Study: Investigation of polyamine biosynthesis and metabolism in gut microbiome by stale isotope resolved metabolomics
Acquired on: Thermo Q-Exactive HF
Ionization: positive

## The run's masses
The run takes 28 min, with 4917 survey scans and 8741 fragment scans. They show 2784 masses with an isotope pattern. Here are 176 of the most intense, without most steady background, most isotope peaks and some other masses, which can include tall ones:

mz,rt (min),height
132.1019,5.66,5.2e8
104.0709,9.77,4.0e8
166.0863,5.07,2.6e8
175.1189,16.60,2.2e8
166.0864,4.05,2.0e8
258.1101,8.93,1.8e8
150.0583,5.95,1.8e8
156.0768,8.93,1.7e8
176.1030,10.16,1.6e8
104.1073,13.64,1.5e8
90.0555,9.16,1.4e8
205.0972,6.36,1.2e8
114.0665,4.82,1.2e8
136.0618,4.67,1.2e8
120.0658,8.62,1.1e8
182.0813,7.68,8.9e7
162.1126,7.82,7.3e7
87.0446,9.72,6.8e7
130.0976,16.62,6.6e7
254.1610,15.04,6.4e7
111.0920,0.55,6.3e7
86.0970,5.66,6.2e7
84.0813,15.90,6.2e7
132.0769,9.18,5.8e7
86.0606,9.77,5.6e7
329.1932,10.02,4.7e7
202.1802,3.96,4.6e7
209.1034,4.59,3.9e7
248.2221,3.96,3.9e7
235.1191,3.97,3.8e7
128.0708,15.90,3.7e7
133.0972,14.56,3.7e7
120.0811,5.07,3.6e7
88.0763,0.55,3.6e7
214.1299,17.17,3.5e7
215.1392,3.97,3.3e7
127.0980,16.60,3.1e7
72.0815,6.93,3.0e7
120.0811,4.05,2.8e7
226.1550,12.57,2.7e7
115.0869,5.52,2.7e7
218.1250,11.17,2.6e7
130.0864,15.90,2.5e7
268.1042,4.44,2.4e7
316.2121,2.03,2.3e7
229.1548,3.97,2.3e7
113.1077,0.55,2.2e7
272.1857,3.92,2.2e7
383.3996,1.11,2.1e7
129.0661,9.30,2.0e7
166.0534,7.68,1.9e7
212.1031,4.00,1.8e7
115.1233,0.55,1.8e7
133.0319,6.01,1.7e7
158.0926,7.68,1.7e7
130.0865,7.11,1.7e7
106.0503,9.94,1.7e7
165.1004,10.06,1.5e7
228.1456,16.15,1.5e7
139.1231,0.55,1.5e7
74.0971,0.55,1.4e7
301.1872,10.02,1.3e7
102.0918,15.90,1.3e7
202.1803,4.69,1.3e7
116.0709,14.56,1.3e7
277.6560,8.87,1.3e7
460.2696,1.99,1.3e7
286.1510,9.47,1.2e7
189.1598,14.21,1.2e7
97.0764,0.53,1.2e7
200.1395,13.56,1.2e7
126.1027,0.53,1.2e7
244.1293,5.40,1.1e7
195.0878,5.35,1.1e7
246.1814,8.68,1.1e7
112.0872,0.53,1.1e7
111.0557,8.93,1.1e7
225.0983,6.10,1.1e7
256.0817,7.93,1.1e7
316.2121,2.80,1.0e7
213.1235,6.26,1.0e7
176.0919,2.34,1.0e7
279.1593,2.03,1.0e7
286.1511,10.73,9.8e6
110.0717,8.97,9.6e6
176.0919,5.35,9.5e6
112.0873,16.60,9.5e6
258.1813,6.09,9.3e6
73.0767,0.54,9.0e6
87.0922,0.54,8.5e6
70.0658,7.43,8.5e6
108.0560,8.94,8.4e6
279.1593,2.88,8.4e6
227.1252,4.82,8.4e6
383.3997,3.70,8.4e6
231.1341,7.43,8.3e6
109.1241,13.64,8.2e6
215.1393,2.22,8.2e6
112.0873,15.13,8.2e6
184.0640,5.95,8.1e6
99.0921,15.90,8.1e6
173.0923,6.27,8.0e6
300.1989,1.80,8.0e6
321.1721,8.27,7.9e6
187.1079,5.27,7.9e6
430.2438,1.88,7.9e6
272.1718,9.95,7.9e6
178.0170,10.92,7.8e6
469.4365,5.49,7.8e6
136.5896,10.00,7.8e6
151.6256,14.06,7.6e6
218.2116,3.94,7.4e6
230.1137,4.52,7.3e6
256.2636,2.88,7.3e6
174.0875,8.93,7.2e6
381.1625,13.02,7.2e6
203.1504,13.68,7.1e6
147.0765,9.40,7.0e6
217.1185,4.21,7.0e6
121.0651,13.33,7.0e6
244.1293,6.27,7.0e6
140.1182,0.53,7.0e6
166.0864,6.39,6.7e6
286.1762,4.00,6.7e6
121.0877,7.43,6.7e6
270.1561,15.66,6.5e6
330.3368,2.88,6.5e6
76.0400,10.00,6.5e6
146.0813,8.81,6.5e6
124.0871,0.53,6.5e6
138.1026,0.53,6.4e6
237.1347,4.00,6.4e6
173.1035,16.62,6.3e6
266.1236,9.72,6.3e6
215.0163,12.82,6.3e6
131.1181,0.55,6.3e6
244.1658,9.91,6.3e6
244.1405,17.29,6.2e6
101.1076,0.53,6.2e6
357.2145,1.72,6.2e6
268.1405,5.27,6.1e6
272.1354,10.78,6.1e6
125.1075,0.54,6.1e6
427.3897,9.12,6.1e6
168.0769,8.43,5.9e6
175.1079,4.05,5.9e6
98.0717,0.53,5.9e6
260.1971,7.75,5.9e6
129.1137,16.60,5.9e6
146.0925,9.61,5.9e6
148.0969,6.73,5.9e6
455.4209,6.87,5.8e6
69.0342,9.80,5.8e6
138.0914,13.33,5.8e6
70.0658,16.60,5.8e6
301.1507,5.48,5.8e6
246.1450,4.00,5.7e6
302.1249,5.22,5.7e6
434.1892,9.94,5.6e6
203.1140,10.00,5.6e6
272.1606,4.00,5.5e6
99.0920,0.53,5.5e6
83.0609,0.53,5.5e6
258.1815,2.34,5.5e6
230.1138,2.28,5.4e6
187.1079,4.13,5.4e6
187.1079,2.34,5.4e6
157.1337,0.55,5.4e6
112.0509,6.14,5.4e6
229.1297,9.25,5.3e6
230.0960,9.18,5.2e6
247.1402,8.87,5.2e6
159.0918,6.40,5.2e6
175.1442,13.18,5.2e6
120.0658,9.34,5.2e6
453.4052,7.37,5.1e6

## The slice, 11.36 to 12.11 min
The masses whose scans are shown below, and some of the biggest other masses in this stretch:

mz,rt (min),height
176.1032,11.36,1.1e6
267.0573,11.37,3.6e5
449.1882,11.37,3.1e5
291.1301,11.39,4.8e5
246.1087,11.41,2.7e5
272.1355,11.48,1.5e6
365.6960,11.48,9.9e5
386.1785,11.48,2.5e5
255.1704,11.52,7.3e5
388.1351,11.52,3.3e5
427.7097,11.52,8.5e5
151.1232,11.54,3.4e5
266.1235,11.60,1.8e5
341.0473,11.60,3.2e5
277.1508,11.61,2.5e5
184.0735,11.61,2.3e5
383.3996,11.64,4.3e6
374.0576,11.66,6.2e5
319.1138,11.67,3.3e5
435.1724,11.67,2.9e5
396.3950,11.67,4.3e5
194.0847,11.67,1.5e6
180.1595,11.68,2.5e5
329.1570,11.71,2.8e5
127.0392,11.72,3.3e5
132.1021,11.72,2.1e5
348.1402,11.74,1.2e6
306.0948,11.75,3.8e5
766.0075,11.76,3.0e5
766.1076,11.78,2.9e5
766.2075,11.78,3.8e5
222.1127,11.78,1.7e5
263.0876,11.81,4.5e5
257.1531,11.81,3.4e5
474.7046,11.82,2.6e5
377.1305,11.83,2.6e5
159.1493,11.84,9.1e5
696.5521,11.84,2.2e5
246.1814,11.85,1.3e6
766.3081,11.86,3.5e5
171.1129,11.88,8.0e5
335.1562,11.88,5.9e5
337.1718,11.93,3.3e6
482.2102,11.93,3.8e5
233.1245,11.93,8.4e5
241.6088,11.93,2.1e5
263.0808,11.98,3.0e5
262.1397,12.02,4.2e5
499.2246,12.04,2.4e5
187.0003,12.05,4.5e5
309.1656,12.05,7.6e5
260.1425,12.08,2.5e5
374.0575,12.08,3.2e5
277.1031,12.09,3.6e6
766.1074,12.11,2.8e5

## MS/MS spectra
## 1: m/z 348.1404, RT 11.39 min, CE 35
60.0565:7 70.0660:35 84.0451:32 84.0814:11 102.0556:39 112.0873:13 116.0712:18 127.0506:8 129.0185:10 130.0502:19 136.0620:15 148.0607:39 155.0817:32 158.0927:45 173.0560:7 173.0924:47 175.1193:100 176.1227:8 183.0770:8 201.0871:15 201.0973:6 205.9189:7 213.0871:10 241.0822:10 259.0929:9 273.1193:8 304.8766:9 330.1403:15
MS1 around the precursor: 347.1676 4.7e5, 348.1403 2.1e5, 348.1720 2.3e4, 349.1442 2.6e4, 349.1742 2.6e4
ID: Ion C13H22N3O8+, likely [M+H]+ of C13H21N3O8; structure open.
Possible structures for C13H21N3O8 [M+H]+ (probability):
  Ala-Glu-Glu, CC(N)C(=O)NC(CCC(=O)O)C(=O)NC(CCC(=O)O)C(=O)O, p=0.07
  Glu-Ala-Glu, CC(NC(=O)C(N)CCC(=O)O)C(=O)NC(CCC(=O)O)C(=O)O, p=0.05
  none of these, p=0.88

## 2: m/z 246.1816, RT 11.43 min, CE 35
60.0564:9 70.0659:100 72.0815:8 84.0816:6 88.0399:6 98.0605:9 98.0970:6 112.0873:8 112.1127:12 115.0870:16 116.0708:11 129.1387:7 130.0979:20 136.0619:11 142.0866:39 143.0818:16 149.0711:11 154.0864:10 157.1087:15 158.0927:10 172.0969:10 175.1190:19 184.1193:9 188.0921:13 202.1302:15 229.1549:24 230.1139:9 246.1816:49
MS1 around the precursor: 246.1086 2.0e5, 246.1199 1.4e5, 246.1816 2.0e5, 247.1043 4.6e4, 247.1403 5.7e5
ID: Ion C11H24N3O3+, likely [M+H]+ of C11H23N3O3; structure open.

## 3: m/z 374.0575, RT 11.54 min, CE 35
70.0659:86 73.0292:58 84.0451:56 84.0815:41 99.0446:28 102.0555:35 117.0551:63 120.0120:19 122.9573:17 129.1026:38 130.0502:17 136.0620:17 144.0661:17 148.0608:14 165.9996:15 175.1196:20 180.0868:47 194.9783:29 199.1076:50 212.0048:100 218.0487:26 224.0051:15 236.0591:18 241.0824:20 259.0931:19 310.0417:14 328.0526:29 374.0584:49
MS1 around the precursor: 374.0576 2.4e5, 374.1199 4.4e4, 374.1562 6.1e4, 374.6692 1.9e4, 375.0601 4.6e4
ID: Ion C11H20NO9S2+, likely [M+H]+ of C11H19NO9S2; structure open.
Possible structures for C11H19NO9S2 [M+H]+ (probability):
  O=C(O)CSSCC(NCC(=O)C(O)C(O)C(O)CO)C(=O)O (in silico), p=0.21
  none of these, p=0.79

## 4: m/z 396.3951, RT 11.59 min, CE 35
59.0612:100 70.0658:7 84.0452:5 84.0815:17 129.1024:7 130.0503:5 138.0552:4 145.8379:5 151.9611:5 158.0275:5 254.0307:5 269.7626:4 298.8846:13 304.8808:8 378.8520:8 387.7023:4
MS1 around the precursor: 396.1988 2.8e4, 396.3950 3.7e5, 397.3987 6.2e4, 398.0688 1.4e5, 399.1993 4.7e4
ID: Ion formula probably C24H50N3O+. This ion alone may not settle the call.

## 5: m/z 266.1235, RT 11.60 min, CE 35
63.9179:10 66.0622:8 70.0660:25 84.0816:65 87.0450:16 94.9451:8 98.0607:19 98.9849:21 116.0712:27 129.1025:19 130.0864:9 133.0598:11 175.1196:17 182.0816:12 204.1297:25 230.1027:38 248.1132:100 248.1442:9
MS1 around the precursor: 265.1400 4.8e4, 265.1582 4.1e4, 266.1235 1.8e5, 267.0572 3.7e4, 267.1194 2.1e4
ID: Assigned product ions: 248.1132 C10H18NO6+, 84.0816 C5H10N+. Ion C10H20NO7+, likely [M+H]+ of C10H19NO7; structure open.
Possible structures for C10H19NO7 [M+H]+ (probability):
  1-[(3-carboxypropyl)amino]-1-deoxy-fructofuranose, O=C(O)CCCNCC1(O)OC(CO)C(O)C1O, p=0.14
  O=CC(NCCCC(=O)O)C(O)C(O)C(O)CO (in silico), p=0.06
  O=C(O)CCCNCC(=O)C(O)C(O)C(O)CO, p=0.06
  none of these, p=0.74

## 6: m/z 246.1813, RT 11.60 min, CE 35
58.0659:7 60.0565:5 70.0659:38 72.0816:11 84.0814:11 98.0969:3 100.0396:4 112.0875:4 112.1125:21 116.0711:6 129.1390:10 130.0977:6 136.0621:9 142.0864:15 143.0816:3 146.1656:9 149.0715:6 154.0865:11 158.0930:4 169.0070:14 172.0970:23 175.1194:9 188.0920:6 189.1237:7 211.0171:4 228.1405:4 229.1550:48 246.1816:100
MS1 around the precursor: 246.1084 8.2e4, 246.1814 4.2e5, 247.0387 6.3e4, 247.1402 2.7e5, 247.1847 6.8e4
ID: Fragments: 229.1550 C11H21N2O3+, 70.0659 C4H8N+. Tentatively N8-succinylspermidine, NCCCNCCCCNC(=O)CCC(=O)O or a related isomer (C11H23N3O3, [M+H]+).
Possible structures for C11H23N3O3 [M+H]+ (probability):
  N8-succinylspermidine, NCCCNCCCCNC(=O)CCC(=O)O, p=0.45
  4-[4-aminobutyl(3-aminopropyl)amino]-4-oxobutanoic acid, NCCCCN(CCCN)C(=O)CCC(=O)O, p=0.04
  none of these, p=0.51

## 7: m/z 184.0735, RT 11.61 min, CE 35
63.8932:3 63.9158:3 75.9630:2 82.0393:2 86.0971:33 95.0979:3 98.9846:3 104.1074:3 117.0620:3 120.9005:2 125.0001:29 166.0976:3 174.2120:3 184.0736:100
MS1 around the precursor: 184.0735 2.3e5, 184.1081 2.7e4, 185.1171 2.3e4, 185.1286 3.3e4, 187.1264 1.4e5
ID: The ion is C5H15NO4P+. A better scan would help confirm this.

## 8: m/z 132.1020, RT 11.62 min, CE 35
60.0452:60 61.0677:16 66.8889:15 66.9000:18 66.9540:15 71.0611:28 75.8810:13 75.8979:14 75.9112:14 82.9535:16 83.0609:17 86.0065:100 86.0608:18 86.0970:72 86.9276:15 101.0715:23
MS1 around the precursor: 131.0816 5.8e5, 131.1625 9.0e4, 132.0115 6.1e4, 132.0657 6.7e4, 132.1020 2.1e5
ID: Ion formula probably C6H14NO2+. May be an in-source fragment.

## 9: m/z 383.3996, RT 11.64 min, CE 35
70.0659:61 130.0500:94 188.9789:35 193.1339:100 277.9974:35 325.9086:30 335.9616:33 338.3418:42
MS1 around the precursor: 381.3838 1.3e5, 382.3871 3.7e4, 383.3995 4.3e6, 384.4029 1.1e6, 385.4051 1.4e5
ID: Ion formula probably C24H51N2O+. This ion alone may not settle the call. Much of the strong signal is not assigned to this ion.

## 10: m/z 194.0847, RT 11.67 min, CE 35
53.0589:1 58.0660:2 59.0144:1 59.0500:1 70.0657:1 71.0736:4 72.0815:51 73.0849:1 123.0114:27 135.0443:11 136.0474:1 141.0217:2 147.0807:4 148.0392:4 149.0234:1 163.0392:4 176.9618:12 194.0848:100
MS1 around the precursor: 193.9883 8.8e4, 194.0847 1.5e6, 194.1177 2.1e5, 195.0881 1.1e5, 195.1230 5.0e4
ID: Ion formula probably C7H16NO3S+.

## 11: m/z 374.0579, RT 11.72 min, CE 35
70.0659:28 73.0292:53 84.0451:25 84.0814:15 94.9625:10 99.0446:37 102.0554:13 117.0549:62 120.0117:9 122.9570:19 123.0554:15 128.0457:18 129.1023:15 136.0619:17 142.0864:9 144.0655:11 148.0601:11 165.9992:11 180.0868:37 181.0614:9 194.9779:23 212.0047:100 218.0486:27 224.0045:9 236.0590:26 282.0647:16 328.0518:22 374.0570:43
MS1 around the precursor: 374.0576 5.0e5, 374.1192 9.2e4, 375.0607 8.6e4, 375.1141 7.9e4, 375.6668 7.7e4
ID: Ion C11H20NO9S2+, likely [M+H]+ of C11H19NO9S2; structure open.
Possible structures for C11H19NO9S2 [M+H]+ (probability):
  O=C(O)CSSCC(NCC(=O)C(O)C(O)C(O)CO)C(=O)O (in silico), p=0.21
  none of these, p=0.79

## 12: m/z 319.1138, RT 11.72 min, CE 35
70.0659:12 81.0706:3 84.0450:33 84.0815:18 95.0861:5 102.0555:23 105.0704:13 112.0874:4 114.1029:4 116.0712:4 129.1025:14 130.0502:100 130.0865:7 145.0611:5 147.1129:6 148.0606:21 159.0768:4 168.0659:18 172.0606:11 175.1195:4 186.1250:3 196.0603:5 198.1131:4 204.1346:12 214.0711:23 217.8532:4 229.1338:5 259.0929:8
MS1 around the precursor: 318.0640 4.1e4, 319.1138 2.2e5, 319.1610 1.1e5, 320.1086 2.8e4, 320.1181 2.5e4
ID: Ion C12H19N2O8+, likely [M+H]+ of C12H18N2O8; structure open.

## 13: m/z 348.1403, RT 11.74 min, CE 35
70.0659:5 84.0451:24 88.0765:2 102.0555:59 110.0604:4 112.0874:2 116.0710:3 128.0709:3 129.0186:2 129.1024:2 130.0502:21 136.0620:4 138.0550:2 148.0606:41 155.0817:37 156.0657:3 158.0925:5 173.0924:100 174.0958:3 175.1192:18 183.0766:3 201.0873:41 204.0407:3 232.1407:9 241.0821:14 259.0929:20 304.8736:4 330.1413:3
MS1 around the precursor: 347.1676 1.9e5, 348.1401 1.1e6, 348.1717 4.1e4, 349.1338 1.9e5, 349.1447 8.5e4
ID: Ion C13H22N3O8+, likely [M+H]+ of C13H21N3O8; structure open.
Possible structures for C13H21N3O8 [M+H]+ (probability):
  Ala-Glu-Glu, CC(N)C(=O)NC(CCC(=O)O)C(=O)NC(CCC(=O)O)C(=O)O, p=0.07
  Glu-Ala-Glu, CC(NC(=O)C(N)CCC(=O)O)C(=O)NC(CCC(=O)O)C(=O)O, p=0.05
  none of these, p=0.88

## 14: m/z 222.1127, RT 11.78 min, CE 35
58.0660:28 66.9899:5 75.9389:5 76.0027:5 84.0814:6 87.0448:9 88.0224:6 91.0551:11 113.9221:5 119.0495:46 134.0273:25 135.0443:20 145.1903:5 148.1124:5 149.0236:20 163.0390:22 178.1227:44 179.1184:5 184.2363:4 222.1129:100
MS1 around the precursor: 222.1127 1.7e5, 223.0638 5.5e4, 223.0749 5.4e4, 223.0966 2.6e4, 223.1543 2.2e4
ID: Assigned ions: 178.1227 C11H16NO+, 119.0495 C8H7O+, 58.0660 C3H8N+. The ion is C12H16NO3+.

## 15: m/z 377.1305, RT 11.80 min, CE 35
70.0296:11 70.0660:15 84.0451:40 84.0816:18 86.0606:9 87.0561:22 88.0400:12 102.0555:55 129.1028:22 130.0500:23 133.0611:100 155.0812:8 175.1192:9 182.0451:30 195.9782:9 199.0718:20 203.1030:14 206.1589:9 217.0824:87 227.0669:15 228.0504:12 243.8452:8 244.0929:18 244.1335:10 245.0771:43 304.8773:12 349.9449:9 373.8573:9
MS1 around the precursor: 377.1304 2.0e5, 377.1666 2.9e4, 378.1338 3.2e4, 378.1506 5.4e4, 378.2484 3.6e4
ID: Peaks explained: 245.0771 C9H13N2O6+, 217.0824 C8H13N2O5+, 182.0451 C8H8NO4+, 133.0611 C4H9N2O3+, 102.0555 C4H8NO2+, 84.0451 C4H6NO+. Ion C13H21N4O9+, likely [M+H]+ of C13H20N4O9; structure open.
Possible structures for C13H20N4O9 [M+H]+ (probability):
  Asp-Glu-Asn, NC(=O)CC(NC(=O)C(CCC(=O)O)NC(=O)C(N)CC(=O)O)C(=O)O, p=0.46
  Glu-Asp-Asn, NC(=O)CC(NC(=O)C(CC(=O)O)NC(=O)C(N)CCC(=O)O)C(=O)O, p=0.03
  none of these, p=0.51

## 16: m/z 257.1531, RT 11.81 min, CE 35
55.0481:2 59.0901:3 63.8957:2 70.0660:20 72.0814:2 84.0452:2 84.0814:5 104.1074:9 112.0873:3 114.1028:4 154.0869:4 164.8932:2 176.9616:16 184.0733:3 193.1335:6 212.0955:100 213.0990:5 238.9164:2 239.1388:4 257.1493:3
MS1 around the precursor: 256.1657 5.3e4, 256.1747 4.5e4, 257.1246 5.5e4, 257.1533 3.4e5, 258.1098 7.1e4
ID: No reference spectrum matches. No formula scored well. Mass differences fit C2H7N to 212.0955. Fragments with one fitting formula: 104.1074 C5H14NO+, 84.0814 C5H10N+.

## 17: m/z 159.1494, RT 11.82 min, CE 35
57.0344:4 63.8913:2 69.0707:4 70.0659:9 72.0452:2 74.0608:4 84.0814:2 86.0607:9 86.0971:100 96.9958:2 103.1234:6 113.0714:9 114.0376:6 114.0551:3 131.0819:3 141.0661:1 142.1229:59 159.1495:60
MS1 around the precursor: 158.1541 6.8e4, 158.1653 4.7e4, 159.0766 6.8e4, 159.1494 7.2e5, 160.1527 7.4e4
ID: [M+H]+, C8H18N2O, CCC(=O)NCCCCCN, C3:0 Cadaverine [level 2]

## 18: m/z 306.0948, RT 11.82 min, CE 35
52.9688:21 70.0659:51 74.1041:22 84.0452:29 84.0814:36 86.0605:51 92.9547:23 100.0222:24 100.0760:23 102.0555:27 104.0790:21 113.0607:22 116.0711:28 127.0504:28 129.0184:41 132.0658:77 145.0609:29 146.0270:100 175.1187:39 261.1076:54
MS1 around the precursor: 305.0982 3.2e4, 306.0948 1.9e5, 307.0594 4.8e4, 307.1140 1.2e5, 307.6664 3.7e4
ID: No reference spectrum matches. No formula scored well. Fragments with one fitting formula: 145.0609 C5H9N2O3+, 132.0658 C5H10NO3+, 86.0605 C4H8NO+, 84.0814 C5H10N+, 70.0659 C4H8N+. Possible markers: 84.0814 (lysine or pipecolate immonium), 70.0659 (proline immonium).

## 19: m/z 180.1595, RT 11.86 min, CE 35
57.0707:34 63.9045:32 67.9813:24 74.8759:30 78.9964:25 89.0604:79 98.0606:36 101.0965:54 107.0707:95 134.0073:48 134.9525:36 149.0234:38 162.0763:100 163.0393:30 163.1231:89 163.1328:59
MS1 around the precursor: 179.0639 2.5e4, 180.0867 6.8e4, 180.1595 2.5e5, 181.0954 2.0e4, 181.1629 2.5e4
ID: Ion formula probably C8H22NO3+. Much of the strong signal is not assigned to this ion.

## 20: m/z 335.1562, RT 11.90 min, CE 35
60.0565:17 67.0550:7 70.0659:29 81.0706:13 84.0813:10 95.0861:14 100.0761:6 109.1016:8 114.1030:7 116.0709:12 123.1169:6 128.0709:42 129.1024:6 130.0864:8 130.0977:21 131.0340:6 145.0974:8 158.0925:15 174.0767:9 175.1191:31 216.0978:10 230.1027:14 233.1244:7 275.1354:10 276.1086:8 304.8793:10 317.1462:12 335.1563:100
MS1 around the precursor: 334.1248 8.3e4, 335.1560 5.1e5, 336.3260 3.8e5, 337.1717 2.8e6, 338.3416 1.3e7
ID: Ion C12H23N4O7+, likely [M+H]+ of C12H22N4O7; structure open.

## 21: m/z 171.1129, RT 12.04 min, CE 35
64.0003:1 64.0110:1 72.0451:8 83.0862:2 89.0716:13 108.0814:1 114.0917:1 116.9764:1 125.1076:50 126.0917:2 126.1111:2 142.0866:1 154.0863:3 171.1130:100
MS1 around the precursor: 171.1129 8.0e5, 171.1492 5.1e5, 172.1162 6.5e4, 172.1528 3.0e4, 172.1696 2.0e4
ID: The ion is C8H15N2O2+.

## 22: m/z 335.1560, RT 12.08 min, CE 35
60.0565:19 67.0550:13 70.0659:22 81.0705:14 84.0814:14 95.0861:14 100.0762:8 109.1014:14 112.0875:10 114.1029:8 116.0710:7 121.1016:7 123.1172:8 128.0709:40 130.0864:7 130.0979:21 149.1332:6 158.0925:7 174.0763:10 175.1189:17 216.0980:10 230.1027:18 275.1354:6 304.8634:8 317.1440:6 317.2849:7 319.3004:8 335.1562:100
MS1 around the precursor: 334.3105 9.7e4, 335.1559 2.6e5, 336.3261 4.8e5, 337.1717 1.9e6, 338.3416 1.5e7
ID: Ion C12H23N4O7+, likely [M+H]+ of C12H22N4O7; structure open.

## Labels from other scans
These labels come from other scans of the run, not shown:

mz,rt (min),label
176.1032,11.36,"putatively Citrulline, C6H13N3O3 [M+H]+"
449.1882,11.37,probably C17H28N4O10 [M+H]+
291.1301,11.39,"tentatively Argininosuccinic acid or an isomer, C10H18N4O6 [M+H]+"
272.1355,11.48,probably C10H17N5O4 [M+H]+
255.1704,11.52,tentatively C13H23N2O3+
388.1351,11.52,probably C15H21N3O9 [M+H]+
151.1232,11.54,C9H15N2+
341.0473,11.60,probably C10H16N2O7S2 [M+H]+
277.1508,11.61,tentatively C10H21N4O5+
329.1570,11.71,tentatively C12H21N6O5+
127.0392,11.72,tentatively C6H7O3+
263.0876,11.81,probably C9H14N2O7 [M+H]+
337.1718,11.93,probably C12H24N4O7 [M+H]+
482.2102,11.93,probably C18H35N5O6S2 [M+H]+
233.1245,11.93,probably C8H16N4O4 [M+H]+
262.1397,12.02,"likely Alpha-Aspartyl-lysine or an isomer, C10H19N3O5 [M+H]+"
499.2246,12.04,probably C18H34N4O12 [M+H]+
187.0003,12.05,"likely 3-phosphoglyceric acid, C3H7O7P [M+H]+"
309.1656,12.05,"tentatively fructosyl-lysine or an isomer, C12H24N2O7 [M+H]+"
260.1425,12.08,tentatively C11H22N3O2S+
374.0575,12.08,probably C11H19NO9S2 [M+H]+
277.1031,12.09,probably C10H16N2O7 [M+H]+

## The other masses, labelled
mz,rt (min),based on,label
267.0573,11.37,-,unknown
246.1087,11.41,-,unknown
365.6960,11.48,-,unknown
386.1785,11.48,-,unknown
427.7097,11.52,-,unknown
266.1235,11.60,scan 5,probably C10H19NO7 [M+H]+
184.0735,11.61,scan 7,probably C5H15NO4P+
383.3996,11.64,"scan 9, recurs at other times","tentatively C24H51N2O+ (the spectrum may be mixed) (perhaps background, or a peak's tail)"
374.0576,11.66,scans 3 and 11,probably C11H19NO9S2 [M+H]+
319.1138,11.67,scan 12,probably C12H18N2O8 [M+H]+
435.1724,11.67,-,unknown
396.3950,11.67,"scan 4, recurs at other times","tentatively C24H50N3O+ (perhaps background, or a peak's tail)"
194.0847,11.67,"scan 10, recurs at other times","tentatively C7H16NO3S+ (perhaps background, or a peak's tail)"
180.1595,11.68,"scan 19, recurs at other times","tentatively C8H22NO3+ (the spectrum may be mixed) (perhaps background, or a peak's tail)"
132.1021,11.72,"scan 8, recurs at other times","tentatively C6H14NO2+ (perhaps background, or a peak's tail)"
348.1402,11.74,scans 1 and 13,probably C13H21N3O8 [M+H]+
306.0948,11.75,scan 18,unknown
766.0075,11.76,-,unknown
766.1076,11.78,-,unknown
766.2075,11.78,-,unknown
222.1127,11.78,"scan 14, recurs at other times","C12H16NO3+ (perhaps background, or a peak's tail)"
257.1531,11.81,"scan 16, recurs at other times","unknown (perhaps background, or a peak's tail)"
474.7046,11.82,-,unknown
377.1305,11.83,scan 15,probably C13H20N4O9 [M+H]+
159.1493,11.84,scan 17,"putatively C3:0 Cadaverine, C8H18N2O [M+H]+"
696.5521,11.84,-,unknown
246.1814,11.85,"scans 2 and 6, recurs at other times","tentatively N8-succinylspermidine or an isomer, C11H23N3O3 [M+H]+ (perhaps background, or a peak's tail)"
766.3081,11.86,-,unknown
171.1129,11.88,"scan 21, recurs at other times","C8H15N2O2+ (perhaps background, or a peak's tail)"
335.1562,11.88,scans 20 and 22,probably C12H22N4O7 [M+H]+
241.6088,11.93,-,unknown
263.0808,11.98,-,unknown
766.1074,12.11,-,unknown